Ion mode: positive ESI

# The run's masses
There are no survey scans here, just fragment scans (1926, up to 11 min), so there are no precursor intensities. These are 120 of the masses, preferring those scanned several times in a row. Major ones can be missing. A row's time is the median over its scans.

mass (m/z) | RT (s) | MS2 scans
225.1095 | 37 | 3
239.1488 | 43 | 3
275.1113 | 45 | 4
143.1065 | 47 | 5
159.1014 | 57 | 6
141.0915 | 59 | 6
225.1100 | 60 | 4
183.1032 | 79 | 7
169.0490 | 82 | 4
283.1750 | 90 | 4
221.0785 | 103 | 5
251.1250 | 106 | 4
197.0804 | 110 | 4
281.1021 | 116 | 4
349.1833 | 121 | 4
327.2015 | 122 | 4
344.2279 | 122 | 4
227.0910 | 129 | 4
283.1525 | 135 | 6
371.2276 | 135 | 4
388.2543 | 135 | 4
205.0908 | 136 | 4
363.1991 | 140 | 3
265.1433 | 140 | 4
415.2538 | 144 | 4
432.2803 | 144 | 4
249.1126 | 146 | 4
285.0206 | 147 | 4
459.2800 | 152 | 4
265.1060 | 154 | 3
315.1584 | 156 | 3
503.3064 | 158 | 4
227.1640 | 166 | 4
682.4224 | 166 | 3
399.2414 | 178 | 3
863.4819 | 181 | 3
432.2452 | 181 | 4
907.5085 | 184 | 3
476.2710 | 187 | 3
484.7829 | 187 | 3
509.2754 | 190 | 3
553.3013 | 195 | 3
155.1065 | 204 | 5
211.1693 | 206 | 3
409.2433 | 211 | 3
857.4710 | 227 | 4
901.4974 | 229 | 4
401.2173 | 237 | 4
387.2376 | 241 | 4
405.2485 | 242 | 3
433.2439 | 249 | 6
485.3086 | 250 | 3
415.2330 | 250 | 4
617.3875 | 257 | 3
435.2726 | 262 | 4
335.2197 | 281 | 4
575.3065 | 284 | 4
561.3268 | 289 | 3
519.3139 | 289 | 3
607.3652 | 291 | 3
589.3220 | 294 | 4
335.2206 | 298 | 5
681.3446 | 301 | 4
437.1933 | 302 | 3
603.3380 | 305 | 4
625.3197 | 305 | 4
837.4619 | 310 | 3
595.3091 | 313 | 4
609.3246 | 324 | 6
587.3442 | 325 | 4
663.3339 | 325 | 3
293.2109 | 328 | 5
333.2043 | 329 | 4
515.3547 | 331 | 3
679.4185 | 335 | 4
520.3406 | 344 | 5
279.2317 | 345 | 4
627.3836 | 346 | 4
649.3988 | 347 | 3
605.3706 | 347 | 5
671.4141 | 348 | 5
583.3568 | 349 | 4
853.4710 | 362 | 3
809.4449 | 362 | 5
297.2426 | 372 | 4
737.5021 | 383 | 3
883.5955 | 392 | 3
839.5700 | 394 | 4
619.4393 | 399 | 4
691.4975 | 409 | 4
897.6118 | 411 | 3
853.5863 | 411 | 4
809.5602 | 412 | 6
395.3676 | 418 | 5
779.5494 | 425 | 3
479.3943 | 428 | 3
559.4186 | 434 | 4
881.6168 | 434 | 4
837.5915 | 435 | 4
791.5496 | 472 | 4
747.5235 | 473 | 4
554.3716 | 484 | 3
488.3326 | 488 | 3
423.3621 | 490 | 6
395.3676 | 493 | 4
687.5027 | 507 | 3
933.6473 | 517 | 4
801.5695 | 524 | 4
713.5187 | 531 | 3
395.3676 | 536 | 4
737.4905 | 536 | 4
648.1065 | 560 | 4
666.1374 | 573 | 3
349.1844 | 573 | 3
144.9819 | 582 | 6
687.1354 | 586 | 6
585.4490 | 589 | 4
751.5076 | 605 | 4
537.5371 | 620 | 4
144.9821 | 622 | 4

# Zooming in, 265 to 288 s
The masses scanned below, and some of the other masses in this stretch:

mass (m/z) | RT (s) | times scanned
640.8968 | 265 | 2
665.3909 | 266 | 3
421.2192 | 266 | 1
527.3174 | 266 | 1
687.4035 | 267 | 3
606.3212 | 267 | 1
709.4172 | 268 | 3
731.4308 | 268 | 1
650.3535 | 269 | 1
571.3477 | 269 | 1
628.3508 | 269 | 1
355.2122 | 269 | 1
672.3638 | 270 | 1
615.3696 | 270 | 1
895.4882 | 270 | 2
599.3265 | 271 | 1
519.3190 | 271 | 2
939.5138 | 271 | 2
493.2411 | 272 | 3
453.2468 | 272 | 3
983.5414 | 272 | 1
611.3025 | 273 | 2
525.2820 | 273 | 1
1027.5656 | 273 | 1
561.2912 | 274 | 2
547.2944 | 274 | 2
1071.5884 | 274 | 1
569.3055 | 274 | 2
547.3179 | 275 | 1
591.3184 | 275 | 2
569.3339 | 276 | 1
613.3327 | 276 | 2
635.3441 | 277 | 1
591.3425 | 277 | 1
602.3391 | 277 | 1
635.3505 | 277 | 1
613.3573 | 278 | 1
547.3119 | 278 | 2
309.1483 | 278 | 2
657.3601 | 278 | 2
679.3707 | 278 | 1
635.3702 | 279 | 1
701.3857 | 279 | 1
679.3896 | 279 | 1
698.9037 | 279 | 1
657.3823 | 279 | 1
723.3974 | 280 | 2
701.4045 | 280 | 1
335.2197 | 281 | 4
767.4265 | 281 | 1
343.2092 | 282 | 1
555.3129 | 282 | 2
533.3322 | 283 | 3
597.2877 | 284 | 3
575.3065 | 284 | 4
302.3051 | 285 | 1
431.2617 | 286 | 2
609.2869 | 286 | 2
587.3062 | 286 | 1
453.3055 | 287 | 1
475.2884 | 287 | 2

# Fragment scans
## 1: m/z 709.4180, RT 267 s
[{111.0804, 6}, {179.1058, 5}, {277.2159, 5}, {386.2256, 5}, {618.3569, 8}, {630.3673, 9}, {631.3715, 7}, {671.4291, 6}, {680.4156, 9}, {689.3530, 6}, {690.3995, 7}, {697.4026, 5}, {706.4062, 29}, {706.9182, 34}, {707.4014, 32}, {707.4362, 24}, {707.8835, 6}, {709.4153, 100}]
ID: Precursor loses C6H6 to 631.3715. Small ions: 111.0804 C7H11O+. Formula: undetermined. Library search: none.

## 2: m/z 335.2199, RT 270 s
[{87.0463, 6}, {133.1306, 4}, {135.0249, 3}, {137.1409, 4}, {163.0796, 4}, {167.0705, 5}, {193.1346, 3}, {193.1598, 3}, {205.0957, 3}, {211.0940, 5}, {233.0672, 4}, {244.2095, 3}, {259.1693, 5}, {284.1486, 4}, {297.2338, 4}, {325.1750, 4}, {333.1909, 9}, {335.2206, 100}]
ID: Tentative composition C18H32NaO4+. A better scan would help confirm this.

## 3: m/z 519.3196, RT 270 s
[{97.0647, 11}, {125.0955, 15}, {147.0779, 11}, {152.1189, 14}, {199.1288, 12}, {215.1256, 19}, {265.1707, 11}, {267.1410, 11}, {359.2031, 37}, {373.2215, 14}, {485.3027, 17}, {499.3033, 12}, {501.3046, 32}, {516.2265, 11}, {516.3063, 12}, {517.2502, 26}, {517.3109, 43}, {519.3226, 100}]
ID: Small ions: 97.0647 C6H9O+. Formula: undetermined. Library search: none.

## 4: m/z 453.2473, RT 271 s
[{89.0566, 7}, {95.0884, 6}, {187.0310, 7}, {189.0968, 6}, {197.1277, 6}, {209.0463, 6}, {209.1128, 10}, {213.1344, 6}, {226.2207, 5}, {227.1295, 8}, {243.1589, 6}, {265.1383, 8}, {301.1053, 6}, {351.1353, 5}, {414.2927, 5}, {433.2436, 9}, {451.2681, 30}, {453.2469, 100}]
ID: Formula: undetermined. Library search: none.

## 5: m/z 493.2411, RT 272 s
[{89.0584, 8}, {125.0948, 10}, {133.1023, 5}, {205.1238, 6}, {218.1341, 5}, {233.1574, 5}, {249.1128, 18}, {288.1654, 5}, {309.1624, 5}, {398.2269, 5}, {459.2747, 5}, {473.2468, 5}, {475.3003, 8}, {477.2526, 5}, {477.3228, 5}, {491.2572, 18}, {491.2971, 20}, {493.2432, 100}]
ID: Tentative composition C24H38NaO9+. This ion alone may not settle the call.

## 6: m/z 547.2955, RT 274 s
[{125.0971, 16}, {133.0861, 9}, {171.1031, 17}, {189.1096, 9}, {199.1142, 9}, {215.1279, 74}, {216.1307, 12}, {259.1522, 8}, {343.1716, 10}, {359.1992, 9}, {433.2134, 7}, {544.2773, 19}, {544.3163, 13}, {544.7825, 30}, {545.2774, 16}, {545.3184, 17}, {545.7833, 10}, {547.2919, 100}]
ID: Small ions: 133.0861 C6H13O3+. Formula: undetermined. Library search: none.

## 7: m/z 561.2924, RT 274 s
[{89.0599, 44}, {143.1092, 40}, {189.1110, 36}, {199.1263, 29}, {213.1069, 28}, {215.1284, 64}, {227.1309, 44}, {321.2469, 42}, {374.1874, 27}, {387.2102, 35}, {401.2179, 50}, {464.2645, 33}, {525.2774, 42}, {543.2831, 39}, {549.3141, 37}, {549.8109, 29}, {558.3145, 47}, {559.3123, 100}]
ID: Precursor loses H2O to 543.2831. Small ions: 89.0599 C4H9O2+. Commonly read as 89.0599 (polyethylene glycol unit), though other structures fit. Formula: undetermined. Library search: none.

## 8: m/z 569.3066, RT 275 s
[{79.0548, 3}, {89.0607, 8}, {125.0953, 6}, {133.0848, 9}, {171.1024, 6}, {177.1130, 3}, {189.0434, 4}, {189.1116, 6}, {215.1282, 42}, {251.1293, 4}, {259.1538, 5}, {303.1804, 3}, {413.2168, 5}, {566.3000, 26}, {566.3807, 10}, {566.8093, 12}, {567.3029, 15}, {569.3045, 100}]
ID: Small ions: 79.0548 C6H7+. Formula: undetermined. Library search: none.

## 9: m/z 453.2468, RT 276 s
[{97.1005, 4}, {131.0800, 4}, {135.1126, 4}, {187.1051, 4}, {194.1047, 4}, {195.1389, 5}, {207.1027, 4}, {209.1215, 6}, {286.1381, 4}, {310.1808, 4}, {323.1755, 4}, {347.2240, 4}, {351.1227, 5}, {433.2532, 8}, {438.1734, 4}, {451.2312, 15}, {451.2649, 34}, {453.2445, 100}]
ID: Small ions: 135.1126 C5H15N2O2+, 97.1005 C7H13+. Formula: undetermined. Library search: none.

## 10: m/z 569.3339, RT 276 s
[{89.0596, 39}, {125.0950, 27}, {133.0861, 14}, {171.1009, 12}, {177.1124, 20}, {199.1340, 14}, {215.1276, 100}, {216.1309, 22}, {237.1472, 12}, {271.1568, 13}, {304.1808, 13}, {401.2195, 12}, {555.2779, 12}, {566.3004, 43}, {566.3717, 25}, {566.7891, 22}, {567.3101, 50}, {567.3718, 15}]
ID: Tentative composition C30H49O10+. A better scan would help confirm this.

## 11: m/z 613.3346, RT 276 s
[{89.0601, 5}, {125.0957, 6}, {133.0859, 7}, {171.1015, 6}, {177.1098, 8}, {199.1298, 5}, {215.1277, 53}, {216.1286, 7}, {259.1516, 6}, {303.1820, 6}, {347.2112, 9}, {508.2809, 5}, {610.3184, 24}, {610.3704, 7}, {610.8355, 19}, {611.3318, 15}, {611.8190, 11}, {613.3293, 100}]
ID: Small ions: 171.1015 C9H15O3+, 133.0859 C6H13O3+, 89.0601 C4H9O2+. Formula: undetermined. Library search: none.

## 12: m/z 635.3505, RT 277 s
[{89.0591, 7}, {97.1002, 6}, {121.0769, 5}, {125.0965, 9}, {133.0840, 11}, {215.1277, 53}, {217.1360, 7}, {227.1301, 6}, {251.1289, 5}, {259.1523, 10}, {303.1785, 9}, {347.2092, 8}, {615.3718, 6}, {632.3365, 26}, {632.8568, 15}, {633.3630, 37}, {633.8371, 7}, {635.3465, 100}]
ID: Small ions: 125.0965 C8H13O+, 89.0591 C4H9O2+. Formula: undetermined. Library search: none.

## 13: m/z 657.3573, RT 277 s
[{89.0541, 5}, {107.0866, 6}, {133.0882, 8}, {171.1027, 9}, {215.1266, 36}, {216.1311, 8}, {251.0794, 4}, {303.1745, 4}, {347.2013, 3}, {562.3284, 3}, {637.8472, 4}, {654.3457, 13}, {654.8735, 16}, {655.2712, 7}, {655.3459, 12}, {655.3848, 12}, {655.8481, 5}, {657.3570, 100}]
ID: Tentative composition C35H54NaO10+. A better scan would help confirm this.

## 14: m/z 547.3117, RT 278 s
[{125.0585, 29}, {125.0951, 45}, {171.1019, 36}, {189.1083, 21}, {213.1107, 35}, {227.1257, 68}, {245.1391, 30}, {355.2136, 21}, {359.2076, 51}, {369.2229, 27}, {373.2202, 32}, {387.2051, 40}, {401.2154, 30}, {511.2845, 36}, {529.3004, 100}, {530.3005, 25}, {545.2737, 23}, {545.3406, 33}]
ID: Precursor loses H2O to 529.3004. Small ions: 171.1019 C9H15O3+. Formula: undetermined. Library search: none.

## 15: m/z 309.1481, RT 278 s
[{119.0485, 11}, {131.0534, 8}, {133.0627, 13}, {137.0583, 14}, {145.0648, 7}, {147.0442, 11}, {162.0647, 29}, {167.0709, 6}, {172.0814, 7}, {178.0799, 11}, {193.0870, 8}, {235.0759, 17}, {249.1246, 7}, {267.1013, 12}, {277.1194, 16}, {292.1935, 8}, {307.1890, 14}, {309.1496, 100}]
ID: Tentative composition C20H21O3+.

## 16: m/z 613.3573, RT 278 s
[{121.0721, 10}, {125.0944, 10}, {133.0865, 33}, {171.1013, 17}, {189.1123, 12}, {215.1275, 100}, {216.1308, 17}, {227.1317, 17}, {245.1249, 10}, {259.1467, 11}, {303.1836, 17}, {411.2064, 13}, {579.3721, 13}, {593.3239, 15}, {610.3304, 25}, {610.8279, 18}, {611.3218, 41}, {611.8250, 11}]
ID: Small ions: 171.1013 C9H15O3+, 133.0865 C6H13O3+. Commonly read as 133.0865 (polyethylene glycol unit), though other structures fit. Formula: undetermined. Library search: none.

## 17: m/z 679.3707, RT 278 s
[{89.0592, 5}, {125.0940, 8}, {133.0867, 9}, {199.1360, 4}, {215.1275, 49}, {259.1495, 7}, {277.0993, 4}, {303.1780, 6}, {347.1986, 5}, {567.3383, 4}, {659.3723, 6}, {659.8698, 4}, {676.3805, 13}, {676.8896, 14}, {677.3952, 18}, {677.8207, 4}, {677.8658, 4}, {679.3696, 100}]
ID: Small ions: 89.0592 C4H9O2+. Formula: undetermined. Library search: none.

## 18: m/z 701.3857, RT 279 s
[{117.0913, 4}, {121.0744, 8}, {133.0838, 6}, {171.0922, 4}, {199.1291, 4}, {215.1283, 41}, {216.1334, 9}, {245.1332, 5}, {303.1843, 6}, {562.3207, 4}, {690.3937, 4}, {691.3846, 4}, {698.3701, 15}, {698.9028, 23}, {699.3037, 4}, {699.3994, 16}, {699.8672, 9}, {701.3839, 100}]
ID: Small ions: 117.0913 C6H13O2+. Formula: undetermined. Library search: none.

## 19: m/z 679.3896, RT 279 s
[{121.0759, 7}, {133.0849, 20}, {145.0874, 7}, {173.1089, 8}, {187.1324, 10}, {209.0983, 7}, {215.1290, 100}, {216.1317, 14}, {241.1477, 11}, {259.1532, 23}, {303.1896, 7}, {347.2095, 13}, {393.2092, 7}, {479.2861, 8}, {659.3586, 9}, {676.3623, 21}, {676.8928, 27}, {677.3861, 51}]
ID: Small ions: 121.0759 C7H9N2+. Formula: undetermined. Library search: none.

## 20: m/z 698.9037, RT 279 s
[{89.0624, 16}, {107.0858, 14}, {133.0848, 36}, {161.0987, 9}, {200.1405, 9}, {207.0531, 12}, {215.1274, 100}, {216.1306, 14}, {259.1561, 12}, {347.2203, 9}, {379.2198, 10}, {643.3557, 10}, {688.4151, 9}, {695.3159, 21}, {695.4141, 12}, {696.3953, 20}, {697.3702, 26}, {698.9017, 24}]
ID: Small ions: 107.0858 C8H11+. Formula: undetermined. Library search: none.

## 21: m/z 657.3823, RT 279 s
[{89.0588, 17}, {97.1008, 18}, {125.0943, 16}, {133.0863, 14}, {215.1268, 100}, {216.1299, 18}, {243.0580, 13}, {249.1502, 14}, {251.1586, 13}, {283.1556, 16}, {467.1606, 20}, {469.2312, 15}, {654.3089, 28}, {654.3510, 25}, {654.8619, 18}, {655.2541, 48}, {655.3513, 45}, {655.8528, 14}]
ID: Small ions: 133.0863 C6H13O3+, 97.1008 C7H13+. Formula: undetermined. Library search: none.

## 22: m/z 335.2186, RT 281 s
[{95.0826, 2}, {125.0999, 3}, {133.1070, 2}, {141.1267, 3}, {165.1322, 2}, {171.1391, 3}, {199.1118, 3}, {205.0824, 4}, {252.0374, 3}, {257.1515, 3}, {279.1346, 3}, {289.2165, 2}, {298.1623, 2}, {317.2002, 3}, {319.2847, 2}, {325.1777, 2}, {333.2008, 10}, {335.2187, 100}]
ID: Tentative composition C18H32NaO4+. A better scan would help confirm this.

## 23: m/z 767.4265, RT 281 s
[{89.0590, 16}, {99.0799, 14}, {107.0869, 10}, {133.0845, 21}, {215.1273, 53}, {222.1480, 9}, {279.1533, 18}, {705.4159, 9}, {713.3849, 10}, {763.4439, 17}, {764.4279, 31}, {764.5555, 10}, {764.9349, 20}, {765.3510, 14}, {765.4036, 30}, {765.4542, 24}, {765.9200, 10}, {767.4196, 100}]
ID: Small ions: 89.0590 C4H9O2+. Commonly read as 89.0590 (polyethylene glycol unit), though other structures fit. Formula: undetermined. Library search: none.

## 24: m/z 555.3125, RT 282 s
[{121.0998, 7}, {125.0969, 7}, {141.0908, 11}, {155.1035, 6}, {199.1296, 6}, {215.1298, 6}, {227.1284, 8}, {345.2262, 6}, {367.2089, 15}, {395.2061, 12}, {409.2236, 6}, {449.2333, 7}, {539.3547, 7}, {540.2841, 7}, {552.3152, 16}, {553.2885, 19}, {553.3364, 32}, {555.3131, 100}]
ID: Tentative composition C27H48NaO10+. This ion alone may not settle the call.

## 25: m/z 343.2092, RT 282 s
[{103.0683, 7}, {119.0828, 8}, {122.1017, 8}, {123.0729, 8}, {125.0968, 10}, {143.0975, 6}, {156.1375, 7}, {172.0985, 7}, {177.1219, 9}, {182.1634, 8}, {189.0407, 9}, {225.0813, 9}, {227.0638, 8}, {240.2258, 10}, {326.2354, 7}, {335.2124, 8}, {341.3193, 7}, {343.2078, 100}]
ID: Tentative composition C16H32NaO6+. This ion alone may not settle the call.

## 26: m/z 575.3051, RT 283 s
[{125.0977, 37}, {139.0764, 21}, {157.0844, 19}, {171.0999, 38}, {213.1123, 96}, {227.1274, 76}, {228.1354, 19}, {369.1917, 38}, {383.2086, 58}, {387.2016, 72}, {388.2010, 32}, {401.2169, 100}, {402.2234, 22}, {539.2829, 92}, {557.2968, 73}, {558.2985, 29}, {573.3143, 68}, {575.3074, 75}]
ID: Tentative composition C28H47O12+.
Peak assignments:
- 213.1123 C11H17O4+
- 227.1274 C12H19O4+
- 369.1917 C19H29O7+
- 387.2016 C19H31O8+
- 401.2169 C20H33O8+
- 402.2234 C20H34O8+•
- 539.2829 C28H43O10+ loss of 2 H2O
- 557.2968 C28H45O11+ loss of H2O
- 575.3074 C28H47O12+ precursor

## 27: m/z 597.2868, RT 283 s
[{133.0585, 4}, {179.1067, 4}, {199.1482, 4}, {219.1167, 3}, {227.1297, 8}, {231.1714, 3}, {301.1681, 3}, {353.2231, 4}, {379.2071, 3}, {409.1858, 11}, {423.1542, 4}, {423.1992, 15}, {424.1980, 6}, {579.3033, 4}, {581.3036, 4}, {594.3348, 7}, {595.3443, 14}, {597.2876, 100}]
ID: Tentative composition C28H46NaO12+. A better scan would help confirm this.

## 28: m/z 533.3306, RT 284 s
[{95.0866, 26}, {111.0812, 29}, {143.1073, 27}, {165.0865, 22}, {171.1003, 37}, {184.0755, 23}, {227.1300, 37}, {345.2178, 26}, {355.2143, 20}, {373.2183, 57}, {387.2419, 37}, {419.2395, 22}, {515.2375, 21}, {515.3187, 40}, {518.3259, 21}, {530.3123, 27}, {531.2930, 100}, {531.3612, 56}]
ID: Tentative composition C27H49O10+. A better scan would help confirm this.

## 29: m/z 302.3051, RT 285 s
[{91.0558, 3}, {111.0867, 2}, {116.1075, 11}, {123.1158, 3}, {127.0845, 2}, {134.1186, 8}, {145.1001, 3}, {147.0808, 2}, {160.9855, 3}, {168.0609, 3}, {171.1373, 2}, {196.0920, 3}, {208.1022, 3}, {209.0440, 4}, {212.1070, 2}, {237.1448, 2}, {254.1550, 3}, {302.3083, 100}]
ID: Small ions: 116.1075 C6H14NO+. Formula: undetermined. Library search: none.

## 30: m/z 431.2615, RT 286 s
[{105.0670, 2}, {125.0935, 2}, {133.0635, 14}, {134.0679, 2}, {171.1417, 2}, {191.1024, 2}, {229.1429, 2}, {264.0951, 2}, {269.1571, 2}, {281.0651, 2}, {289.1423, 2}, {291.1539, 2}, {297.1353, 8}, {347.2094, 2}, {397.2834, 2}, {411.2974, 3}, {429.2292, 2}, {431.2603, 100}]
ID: Tentative composition C20H40NaO8+. This ion alone may not settle the call.

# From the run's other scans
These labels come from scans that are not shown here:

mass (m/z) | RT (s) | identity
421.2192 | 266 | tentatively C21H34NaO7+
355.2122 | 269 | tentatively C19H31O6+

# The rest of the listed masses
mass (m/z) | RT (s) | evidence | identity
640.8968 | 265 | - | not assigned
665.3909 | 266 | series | probably an ethoxylated polymer, one of a series with steps of C2H4O
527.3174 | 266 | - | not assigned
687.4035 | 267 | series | probably an ethoxylated polymer, one of a series with steps of C2H4O
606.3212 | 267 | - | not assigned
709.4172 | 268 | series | probably an ethoxylated polymer, one of a series with steps of C2H4O
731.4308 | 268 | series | probably an ethoxylated polymer, one of a series with steps of C2H4O
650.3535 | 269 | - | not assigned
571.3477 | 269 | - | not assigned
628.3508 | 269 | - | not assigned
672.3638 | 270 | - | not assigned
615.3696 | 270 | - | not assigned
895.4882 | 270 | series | probably an ethoxylated polymer, one of a series with steps of C2H4O
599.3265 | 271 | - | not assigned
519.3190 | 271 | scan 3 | not assigned
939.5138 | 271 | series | probably an ethoxylated polymer, one of a series with steps of C2H4O
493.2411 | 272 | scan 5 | tentatively C24H38NaO9+
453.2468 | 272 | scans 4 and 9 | not assigned
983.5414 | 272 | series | probably an ethoxylated polymer, one of a series with steps of C2H4O
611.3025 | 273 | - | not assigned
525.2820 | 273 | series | probably an ethoxylated polymer, one of a series with steps of C2H4O
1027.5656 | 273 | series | probably an ethoxylated polymer, one of a series with steps of C2H4O
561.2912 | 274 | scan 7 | not assigned
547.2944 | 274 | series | probably an ethoxylated polymer, one of a series with steps of C2H4O
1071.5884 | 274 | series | probably an ethoxylated polymer, one of a series with steps of C2H4O
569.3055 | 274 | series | probably an ethoxylated polymer, one of a series with steps of C2H4O
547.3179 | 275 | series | probably an ethoxylated polymer, one of a series with steps of C2H4O
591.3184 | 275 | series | probably an ethoxylated polymer, one of a series with steps of C2H4O
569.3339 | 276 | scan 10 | tentatively C30H49O10+
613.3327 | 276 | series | probably an ethoxylated polymer, one of a series with steps of C2H4O
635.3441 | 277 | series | probably an ethoxylated polymer, one of a series with steps of C2H4O
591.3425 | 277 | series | probably an ethoxylated polymer, one of a series with steps of C2H4O
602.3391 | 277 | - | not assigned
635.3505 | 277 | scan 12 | not assigned
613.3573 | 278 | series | probably an ethoxylated polymer, one of a series with steps of C2H4O
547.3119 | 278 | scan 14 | not assigned
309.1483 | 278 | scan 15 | tentatively C20H21O3+
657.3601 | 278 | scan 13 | tentatively C35H54NaO10+
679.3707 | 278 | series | probably an ethoxylated polymer, one of a series with steps of C2H4O
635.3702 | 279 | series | probably an ethoxylated polymer, one of a series with steps of C2H4O
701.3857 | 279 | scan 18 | not assigned
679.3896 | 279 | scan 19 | not assigned
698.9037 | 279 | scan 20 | not assigned
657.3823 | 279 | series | probably an ethoxylated polymer, one of a series with steps of C2H4O
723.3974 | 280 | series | probably an ethoxylated polymer, one of a series with steps of C2H4O
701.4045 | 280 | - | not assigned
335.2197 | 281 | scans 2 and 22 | tentatively C18H32NaO4+
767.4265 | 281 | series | probably an ethoxylated polymer, one of a series with steps of C2H4O
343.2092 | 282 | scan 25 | tentatively C16H32NaO6+
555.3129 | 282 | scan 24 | tentatively C27H48NaO10+
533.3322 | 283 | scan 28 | tentatively C27H49O10+
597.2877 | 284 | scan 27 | tentatively C28H46NaO12+
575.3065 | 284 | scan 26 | tentatively C28H47O12+
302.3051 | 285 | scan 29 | not assigned
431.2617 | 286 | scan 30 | tentatively C20H40NaO8+, in a PEG-type series, so probably a contaminant
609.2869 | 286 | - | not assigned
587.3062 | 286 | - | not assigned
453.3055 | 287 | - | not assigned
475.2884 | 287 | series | probably an ethoxylated polymer, one of a series with steps of C2H4O